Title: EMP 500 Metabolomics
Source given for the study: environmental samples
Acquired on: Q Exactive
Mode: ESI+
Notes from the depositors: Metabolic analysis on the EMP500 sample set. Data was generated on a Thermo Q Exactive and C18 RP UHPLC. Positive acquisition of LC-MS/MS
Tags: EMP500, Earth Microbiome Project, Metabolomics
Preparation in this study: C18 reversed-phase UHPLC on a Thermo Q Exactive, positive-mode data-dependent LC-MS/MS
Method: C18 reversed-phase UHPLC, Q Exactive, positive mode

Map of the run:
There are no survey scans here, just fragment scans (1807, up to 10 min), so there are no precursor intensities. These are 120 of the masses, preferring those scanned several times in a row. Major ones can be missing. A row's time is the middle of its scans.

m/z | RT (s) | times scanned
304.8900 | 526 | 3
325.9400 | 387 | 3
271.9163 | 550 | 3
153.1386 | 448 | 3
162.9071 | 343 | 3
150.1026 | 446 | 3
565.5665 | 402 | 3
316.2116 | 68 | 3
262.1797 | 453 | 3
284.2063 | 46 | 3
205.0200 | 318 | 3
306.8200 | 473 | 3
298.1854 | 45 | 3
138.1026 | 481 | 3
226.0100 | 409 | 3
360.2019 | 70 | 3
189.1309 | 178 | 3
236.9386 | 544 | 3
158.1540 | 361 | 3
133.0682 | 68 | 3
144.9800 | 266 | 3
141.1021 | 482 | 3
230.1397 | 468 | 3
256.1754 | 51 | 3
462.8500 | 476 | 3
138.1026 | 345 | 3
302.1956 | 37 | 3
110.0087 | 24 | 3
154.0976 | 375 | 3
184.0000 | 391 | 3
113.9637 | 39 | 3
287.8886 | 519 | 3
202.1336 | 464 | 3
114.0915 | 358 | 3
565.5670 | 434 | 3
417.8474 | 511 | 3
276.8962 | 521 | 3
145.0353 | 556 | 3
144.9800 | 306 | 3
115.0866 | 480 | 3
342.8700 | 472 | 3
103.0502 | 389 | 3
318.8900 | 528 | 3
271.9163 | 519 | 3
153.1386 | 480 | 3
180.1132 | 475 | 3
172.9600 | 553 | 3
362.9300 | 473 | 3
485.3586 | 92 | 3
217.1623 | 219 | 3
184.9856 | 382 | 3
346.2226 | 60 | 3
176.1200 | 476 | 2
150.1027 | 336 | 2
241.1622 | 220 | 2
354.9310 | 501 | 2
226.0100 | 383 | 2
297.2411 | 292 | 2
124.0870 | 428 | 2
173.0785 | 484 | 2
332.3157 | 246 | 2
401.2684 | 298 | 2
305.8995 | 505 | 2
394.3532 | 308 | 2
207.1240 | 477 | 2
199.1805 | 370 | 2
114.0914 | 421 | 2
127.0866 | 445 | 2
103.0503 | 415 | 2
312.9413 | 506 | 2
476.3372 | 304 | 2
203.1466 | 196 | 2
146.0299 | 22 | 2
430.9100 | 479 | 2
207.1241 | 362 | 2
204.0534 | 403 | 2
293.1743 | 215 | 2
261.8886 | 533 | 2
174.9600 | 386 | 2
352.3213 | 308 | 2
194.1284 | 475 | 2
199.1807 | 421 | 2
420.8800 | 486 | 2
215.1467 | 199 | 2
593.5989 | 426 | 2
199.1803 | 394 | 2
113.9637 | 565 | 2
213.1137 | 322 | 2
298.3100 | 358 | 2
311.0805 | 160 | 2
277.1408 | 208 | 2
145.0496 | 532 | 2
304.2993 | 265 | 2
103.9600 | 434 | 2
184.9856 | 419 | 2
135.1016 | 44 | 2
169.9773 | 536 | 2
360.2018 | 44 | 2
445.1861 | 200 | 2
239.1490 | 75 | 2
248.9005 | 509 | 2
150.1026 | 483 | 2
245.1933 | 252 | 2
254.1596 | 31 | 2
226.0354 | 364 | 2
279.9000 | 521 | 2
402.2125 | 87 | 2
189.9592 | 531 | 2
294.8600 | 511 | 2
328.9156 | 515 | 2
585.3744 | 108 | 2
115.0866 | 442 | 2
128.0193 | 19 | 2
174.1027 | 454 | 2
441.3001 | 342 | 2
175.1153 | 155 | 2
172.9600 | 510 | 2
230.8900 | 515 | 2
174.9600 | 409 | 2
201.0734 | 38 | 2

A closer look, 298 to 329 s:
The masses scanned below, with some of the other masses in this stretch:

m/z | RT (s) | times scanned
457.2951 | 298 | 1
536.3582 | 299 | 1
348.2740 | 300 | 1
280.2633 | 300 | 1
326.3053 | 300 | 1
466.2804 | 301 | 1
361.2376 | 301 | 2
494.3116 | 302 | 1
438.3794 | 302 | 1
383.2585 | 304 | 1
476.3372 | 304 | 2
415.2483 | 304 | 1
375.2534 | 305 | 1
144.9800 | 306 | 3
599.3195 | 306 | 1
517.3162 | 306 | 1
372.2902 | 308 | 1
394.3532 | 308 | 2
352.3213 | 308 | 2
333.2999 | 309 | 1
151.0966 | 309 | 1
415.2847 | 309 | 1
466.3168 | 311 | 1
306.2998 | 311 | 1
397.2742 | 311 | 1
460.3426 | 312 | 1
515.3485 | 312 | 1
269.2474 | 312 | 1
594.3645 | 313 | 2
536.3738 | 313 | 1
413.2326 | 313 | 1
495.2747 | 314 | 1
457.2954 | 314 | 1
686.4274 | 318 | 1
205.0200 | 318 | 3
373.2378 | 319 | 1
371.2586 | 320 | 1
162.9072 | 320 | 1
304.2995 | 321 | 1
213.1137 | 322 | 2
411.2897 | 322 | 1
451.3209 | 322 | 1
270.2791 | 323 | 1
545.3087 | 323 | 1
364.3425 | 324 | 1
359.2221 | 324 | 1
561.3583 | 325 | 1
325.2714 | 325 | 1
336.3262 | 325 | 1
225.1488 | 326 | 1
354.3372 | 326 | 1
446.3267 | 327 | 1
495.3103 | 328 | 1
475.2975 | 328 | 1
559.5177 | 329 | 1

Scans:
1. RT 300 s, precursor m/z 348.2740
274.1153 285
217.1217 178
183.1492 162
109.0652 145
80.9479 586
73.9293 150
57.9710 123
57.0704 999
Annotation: Best ion formula, uncertain: C18H38NO5+. This scan alone may not settle the call.

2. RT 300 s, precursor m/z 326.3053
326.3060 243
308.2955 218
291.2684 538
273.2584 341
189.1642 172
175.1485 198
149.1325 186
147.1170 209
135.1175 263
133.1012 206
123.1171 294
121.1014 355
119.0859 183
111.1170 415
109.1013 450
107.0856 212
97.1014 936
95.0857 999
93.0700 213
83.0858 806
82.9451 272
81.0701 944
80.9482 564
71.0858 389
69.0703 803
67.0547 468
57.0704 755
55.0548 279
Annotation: Composition C20H40NO2+; not identified further. Estimated probability 1.00.
Fragment ions: 55.0548 = C4H7+; 57.0704 = C4H9+; 67.0547 = C5H7+; 69.0703 = C5H9+; 71.0858 = C5H11+; 81.0701 = C6H9+; 83.0858 = C6H11+; 93.0700 = C7H9+; 95.0857 = C7H11+; 97.1014 = C7H13+; 107.0856 = C8H11+; 109.1013 = C8H13+; 111.1170 = C8H15+; 119.0859 = C9H11+; 121.1014 = C9H13+; 123.1171 = C9H15+; 133.1012 = C10H13+; 135.1175 = C10H15+; 147.1170 = C11H15+; 149.1325 = C11H17+; 175.1485 = C13H19+; 273.2584 = C20H33+; 291.2684 = C20H35O+; 308.2955 = C20H38NO+; 326.3060 = C20H40NO2+ precursor

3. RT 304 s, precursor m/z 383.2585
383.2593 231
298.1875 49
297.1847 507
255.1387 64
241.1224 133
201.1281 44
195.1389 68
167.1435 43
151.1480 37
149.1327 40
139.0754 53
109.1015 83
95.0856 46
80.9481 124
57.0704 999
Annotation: Composition C25H35O3+; not identified further. Estimated probability 0.98.
Fragment ions: 57.0704 = C4H9+; 95.0856 = C7H11+; 109.1015 = C8H13+; 139.0754 = C8H11O2+; 149.1327 = C11H17+; 167.1435 = C11H19O+; 195.1389 = C12H19O2+; 201.1281 = C14H17O+; 241.1224 = C16H17O2+; 255.1387 = C17H19O2+; 297.1847 = C20H25O2+; 383.2593 = C25H35O3+ precursor

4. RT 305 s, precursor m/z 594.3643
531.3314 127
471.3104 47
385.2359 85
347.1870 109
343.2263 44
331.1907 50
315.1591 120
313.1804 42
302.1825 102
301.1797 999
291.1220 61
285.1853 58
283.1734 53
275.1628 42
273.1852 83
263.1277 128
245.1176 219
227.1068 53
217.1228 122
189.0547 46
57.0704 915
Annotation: Ion C32H52NO9+, likely [M+NH4]+ of C32H48O9; structure open. Estimated probability 0.94.
Fragment ions: 57.0704 = C4H9+; 189.0547 = C11H9O3+; 217.1228 = C14H17O2+; 227.1068 = C15H15O2+; 245.1176 = C15H17O3+; 263.1277 = C15H19O4+; 273.1852 = C18H25O2+; 285.1853 = C19H25O2+; 291.1220 = C16H19O5+; 301.1797 = C19H25O3+; 313.1804 = C20H25O3+; 315.1591 = C19H23O4+; 331.1907 = C20H27O4+; 343.2263 = C22H31O3+; 347.1870 = C20H27O5+; 385.2359 = C24H33O4+; 471.3104 = C29H43O5+; 531.3314 = C31H47O7+

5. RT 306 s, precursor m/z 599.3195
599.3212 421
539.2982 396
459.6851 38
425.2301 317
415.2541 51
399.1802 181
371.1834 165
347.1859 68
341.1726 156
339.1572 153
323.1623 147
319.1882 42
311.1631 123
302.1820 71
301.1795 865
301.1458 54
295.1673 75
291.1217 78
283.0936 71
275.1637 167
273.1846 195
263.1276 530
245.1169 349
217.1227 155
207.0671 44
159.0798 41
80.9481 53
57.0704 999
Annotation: Ion C32H48NaO9+, likely [M+Na]+ of C32H48O9; structure open. Estimated probability 0.97.
Fragment ions: 57.0704 = C4H9+; 159.0798 = C11H11O+; 217.1227 = C14H17O2+; 245.1169 = C15H17O3+; 263.1276 = C15H19O4+; 273.1846 = C18H25O2+; 275.1637 = C17H23O3+; 283.0936 = C15H16NaO4+; 295.1673 = C18H24NaO2+; 301.1795 = C19H25O3+; 319.1882 = C17H28NaO4+; 323.1623 = C19H24NaO3+; 339.1572 = C19H24NaO4+; 341.1726 = C19H26NaO4+; 347.1859 = C20H27O5+; 371.1834 = C20H28NaO5+; 425.2301 = C24H34NaO5+; 539.2982 = C30H44NaO7+; 599.3212 = C32H48NaO9+ precursor

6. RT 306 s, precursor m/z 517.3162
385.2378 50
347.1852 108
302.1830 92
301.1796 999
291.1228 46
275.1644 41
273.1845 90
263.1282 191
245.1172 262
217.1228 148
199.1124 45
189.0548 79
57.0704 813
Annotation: Composition C30H45O7+; not identified further. This ion alone may not settle the call. Estimated probability 0.90.
Fragment ions: 57.0704 = C4H9+; 189.0548 = C11H9O3+; 199.1124 = C14H15O+; 217.1228 = C14H17O2+; 245.1172 = C15H17O3+; 263.1282 = C15H19O4+; 273.1845 = C18H25O2+; 275.1644 = C17H23O3+; 291.1228 = C16H19O5+; 301.1796 = C19H25O3+; 347.1852 = C20H27O5+; 385.2378 = C24H33O4+

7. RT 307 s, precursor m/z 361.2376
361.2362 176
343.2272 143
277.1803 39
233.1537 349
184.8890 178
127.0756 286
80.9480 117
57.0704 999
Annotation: Ion C22H33O4+, likely [M+H]+ of C22H32O4; structure open. Estimated probability 0.96.
Fragment ions: 57.0704 = C4H9+; 127.0756 = C7H11O2+; 233.1537 = C15H21O2+; 343.2272 = C22H31O3+; 361.2362 = C22H33O4+ precursor

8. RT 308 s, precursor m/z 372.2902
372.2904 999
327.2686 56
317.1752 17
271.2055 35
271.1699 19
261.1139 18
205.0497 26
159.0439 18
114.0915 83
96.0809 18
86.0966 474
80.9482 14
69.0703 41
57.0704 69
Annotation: Composition C24H38NO2+; not identified further. Estimated probability 0.99.
Fragment ions: 57.0704 = C4H9+; 69.0703 = C5H9+; 86.0966 = C5H12N+; 114.0915 = C6H12NO+; 271.2055 = C19H27O+; 327.2686 = C23H35O+; 372.2904 = C24H38NO2+ precursor

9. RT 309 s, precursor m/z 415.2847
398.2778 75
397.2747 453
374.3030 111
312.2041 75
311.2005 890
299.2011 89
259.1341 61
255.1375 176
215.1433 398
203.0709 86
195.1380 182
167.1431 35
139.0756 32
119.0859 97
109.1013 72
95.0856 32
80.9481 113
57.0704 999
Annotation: Composition C26H39O4+; not identified further. Estimated probability 1.00.
Fragment ions: 57.0704 = C4H9+; 109.1013 = C8H13+; 119.0859 = C9H11+; 195.1380 = C12H19O2+; 203.0709 = C12H11O3+; 215.1433 = C15H19O+; 255.1375 = C17H19O2+; 259.1341 = C16H19O3+; 299.2011 = C20H27O2+; 311.2005 = C21H27O2+; 397.2747 = C26H37O3+

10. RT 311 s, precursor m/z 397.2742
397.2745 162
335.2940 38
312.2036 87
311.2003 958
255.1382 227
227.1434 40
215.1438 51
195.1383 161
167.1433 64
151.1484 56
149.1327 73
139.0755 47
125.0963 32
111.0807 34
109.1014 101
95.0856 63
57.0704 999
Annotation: Composition C26H37O3+; not identified further. Estimated probability 0.96.
Fragment ions: 57.0704 = C4H9+; 95.0856 = C7H11+; 109.1014 = C8H13+; 139.0755 = C8H11O2+; 149.1327 = C11H17+; 151.1484 = C11H19+; 167.1433 = C11H19O+; 195.1383 = C12H19O2+; 215.1438 = C15H19O+; 227.1434 = C16H19O+; 255.1382 = C17H19O2+; 311.2003 = C21H27O2+; 397.2745 = C26H37O3+ precursor

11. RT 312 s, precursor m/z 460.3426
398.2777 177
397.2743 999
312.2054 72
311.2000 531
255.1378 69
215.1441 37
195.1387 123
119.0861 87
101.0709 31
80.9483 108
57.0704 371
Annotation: Ion C28H46NO4+, likely [M+NH4]+ of C28H42O4; structure open. Estimated probability 0.85.
Fragment ions: 57.0704 = C4H9+; 119.0861 = C9H11+; 195.1387 = C12H19O2+; 397.2743 = C26H37O3+

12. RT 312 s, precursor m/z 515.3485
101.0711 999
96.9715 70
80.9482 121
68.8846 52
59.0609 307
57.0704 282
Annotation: Best ion formula, uncertain: C26H53NaO6P+. This ion alone may not settle the call.

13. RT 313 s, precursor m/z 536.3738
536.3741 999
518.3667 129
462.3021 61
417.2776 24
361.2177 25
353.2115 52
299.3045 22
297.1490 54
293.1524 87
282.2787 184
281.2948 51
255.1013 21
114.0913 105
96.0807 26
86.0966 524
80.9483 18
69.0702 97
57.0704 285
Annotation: Best ion formula, uncertain: C27H55NO7P+. This scan alone may not settle the call. Estimated probability 0.71.
Fragment ions: 57.0704 = C4H9+; 69.0702 = C5H9+; 86.0966 = C5H12N+; 96.0807 = C6H10N+; 114.0913 = C6H12NO+; 282.2787 = C18H36NO+; 417.2776 = C22H42O5P+; 536.3741 = C27H55NO7P+ precursor

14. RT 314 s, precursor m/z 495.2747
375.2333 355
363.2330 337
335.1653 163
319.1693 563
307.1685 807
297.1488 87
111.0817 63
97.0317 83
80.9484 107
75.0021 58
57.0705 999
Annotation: Precursor loses C5H8O4 to 363.2330. Candidate ion formulas, none certain: C30H39O6+, score 0.89. If C30H39O6+: fragment formulas: 375.2333 C26H31O2+, 363.2330 C25H31O2+, 335.1653 C22H23O3+, 319.1693 C22H23O2+, 307.1685 C21H23O2+, 297.1488 C19H21O3+, 57.0705 C4H9+.

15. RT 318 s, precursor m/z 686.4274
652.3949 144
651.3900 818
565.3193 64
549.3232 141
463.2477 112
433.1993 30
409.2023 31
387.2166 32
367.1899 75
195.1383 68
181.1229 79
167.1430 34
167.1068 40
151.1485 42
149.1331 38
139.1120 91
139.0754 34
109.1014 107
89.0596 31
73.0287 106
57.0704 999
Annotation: Precursor loses H2O + NH3 to 651.3900. Small ions: 139.1120 C9H15O+, 109.1014 C8H13+, 73.0287 C3H5O2+, 57.0704 C4H9+.

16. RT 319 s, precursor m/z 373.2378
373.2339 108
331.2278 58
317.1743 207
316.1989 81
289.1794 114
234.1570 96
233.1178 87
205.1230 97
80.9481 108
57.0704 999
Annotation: Ion C23H33O4+, likely [M+H]+ of C23H32O4; structure open. Estimated probability 0.84.
Fragment ions: 57.0704 = C4H9+; 205.1230 = C13H17O2+; 233.1178 = C14H17O3+; 289.1794 = C18H25O3+; 317.1743 = C19H25O4+; 331.2278 = C21H31O3+; 373.2339 = C23H33O4+ precursor

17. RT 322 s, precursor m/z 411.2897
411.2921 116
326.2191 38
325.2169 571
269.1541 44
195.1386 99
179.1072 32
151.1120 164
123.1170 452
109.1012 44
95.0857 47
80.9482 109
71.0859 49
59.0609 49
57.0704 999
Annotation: Composition C27H39O3+; not identified further. Estimated probability 0.97.
Fragment ions: 57.0704 = C4H9+; 71.0859 = C5H11+; 95.0857 = C7H11+; 109.1012 = C8H13+; 123.1170 = C9H15+; 151.1120 = C10H15O+; 195.1386 = C12H19O2+; 269.1541 = C18H21O2+; 325.2169 = C22H29O2+; 411.2921 = C27H39O3+ precursor

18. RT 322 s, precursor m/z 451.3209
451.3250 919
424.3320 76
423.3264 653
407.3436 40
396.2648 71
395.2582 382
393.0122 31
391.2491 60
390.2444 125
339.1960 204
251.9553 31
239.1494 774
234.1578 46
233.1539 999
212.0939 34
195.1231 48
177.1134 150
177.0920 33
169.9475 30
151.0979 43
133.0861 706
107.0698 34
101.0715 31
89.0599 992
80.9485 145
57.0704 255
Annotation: Precursor loses CO to 423.3264, C4H8 to 395.2582. Small ions: 89.0599 C4H9O2+, 57.0704 C4H9+. Commonly read as 89.0599 (polyethylene glycol unit), though other structures fit.

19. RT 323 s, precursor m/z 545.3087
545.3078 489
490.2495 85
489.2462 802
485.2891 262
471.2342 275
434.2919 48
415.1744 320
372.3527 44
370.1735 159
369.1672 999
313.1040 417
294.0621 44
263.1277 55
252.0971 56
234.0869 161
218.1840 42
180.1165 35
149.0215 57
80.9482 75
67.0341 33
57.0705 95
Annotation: Ion C29H46NaO8+, likely [M+Na]+ of C29H46O8; structure open. Estimated probability 0.96.
Fragment ions: 57.0705 = C4H9+; 149.0215 = C6H6NaO3+; 234.0869 = C11H15NaO4+•; 263.1277 = C15H19O4+; 313.1040 = C16H18NaO5+; 369.1672 = C20H26NaO5+; 415.1744 = C21H28NaO7+; 471.2342 = C25H36NaO7+; 485.2891 = C27H42NaO6+; 489.2462 = C25H38NaO8+; 545.3078 = C29H46NaO8+ precursor

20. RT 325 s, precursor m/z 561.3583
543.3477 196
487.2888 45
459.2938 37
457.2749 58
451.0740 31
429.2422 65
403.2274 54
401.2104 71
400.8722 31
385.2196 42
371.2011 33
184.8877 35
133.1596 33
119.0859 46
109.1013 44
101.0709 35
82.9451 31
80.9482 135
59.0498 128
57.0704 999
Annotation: Precursor loses H2O to 543.3477. Small ions: 59.0498 C3H7O+, 57.0704 C4H9+.

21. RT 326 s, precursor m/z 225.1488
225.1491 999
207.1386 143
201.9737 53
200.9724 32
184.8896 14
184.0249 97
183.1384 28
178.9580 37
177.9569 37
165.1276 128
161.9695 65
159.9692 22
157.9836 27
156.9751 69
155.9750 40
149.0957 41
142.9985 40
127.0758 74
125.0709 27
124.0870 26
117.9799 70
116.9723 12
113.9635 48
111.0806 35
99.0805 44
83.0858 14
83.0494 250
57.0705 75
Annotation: Ion C13H21O3+, likely [M+H]+ of C13H20O3; structure open. Estimated probability 0.90.
Fragment ions: 57.0705 = C4H9+; 83.0494 = C5H7O+; 83.0858 = C6H11+; 99.0805 = C6H11O+; 111.0806 = C7H11O+; 127.0758 = C7H11O2+; 149.0957 = C10H13O+; 165.1276 = C11H17O+; 183.1384 = C11H19O2+; 207.1386 = C13H19O2+; 225.1491 = C13H21O3+ precursor

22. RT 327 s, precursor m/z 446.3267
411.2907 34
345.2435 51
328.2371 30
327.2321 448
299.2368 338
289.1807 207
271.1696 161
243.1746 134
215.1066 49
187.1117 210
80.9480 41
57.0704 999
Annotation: Composition C27H44NO4+; not identified further. Estimated probability 0.99.
Fragment ions: 57.0704 = C4H9+; 187.1117 = C13H15O+; 215.1066 = C14H15O2+; 243.1746 = C17H23O+; 271.1696 = C18H23O2+; 289.1807 = C18H25O3+; 299.2368 = C21H31O+; 327.2321 = C22H31O2+; 345.2435 = C22H33O3+

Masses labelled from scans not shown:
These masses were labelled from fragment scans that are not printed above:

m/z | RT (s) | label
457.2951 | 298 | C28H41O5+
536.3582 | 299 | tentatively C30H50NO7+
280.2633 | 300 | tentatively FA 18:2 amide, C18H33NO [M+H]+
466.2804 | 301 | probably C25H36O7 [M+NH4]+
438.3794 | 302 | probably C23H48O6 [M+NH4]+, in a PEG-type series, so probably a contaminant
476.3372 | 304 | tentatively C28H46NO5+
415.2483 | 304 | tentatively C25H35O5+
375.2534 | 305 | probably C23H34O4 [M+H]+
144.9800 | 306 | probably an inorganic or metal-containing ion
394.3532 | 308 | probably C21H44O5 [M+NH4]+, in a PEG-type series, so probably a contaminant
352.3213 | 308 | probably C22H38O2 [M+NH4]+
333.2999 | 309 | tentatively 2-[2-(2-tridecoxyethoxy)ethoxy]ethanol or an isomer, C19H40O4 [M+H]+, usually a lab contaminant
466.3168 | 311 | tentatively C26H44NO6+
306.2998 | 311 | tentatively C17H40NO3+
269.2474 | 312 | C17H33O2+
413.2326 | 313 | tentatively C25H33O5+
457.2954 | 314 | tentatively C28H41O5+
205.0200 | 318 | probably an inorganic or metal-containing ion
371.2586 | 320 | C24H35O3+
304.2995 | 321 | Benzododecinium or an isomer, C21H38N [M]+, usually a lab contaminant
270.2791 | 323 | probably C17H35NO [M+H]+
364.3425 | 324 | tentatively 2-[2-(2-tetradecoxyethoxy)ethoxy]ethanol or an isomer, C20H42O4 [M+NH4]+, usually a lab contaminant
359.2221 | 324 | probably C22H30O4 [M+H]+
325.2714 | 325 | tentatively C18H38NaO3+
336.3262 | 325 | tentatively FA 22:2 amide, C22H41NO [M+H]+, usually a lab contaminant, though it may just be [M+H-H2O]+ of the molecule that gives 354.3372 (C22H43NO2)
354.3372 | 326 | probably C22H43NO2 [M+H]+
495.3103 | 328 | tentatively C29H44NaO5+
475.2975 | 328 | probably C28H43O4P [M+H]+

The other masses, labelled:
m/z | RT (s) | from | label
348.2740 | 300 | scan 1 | tentatively C18H38NO5+
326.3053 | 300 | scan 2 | C20H40NO2+
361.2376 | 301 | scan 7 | probably C22H32O4 [M+H]+
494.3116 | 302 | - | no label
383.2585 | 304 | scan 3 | C25H35O3+
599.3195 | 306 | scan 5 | probably C32H48O9 [M+Na]+
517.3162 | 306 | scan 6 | probably C30H45O7+
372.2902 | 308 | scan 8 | C24H38NO2+
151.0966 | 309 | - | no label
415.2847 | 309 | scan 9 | C26H39O4+
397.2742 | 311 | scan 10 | C26H37O3+
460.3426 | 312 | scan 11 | probably C28H42O4 [M+NH4]+
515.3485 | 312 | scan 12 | tentatively C26H53NaO6P+
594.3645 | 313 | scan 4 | probably C32H48O9 [M+NH4]+
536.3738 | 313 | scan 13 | tentatively C27H55NO7P+
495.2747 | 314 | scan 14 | no label
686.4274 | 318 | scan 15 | no label
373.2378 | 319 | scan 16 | probably C23H32O4 [M+H]+
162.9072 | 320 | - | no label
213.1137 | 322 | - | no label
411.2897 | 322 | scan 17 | C27H39O3+
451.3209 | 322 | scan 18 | no label
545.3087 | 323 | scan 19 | probably C29H46O8 [M+Na]+
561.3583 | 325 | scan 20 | no label
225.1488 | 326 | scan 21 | probably C13H20O3 [M+H]+
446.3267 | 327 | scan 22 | C27H44NO4+
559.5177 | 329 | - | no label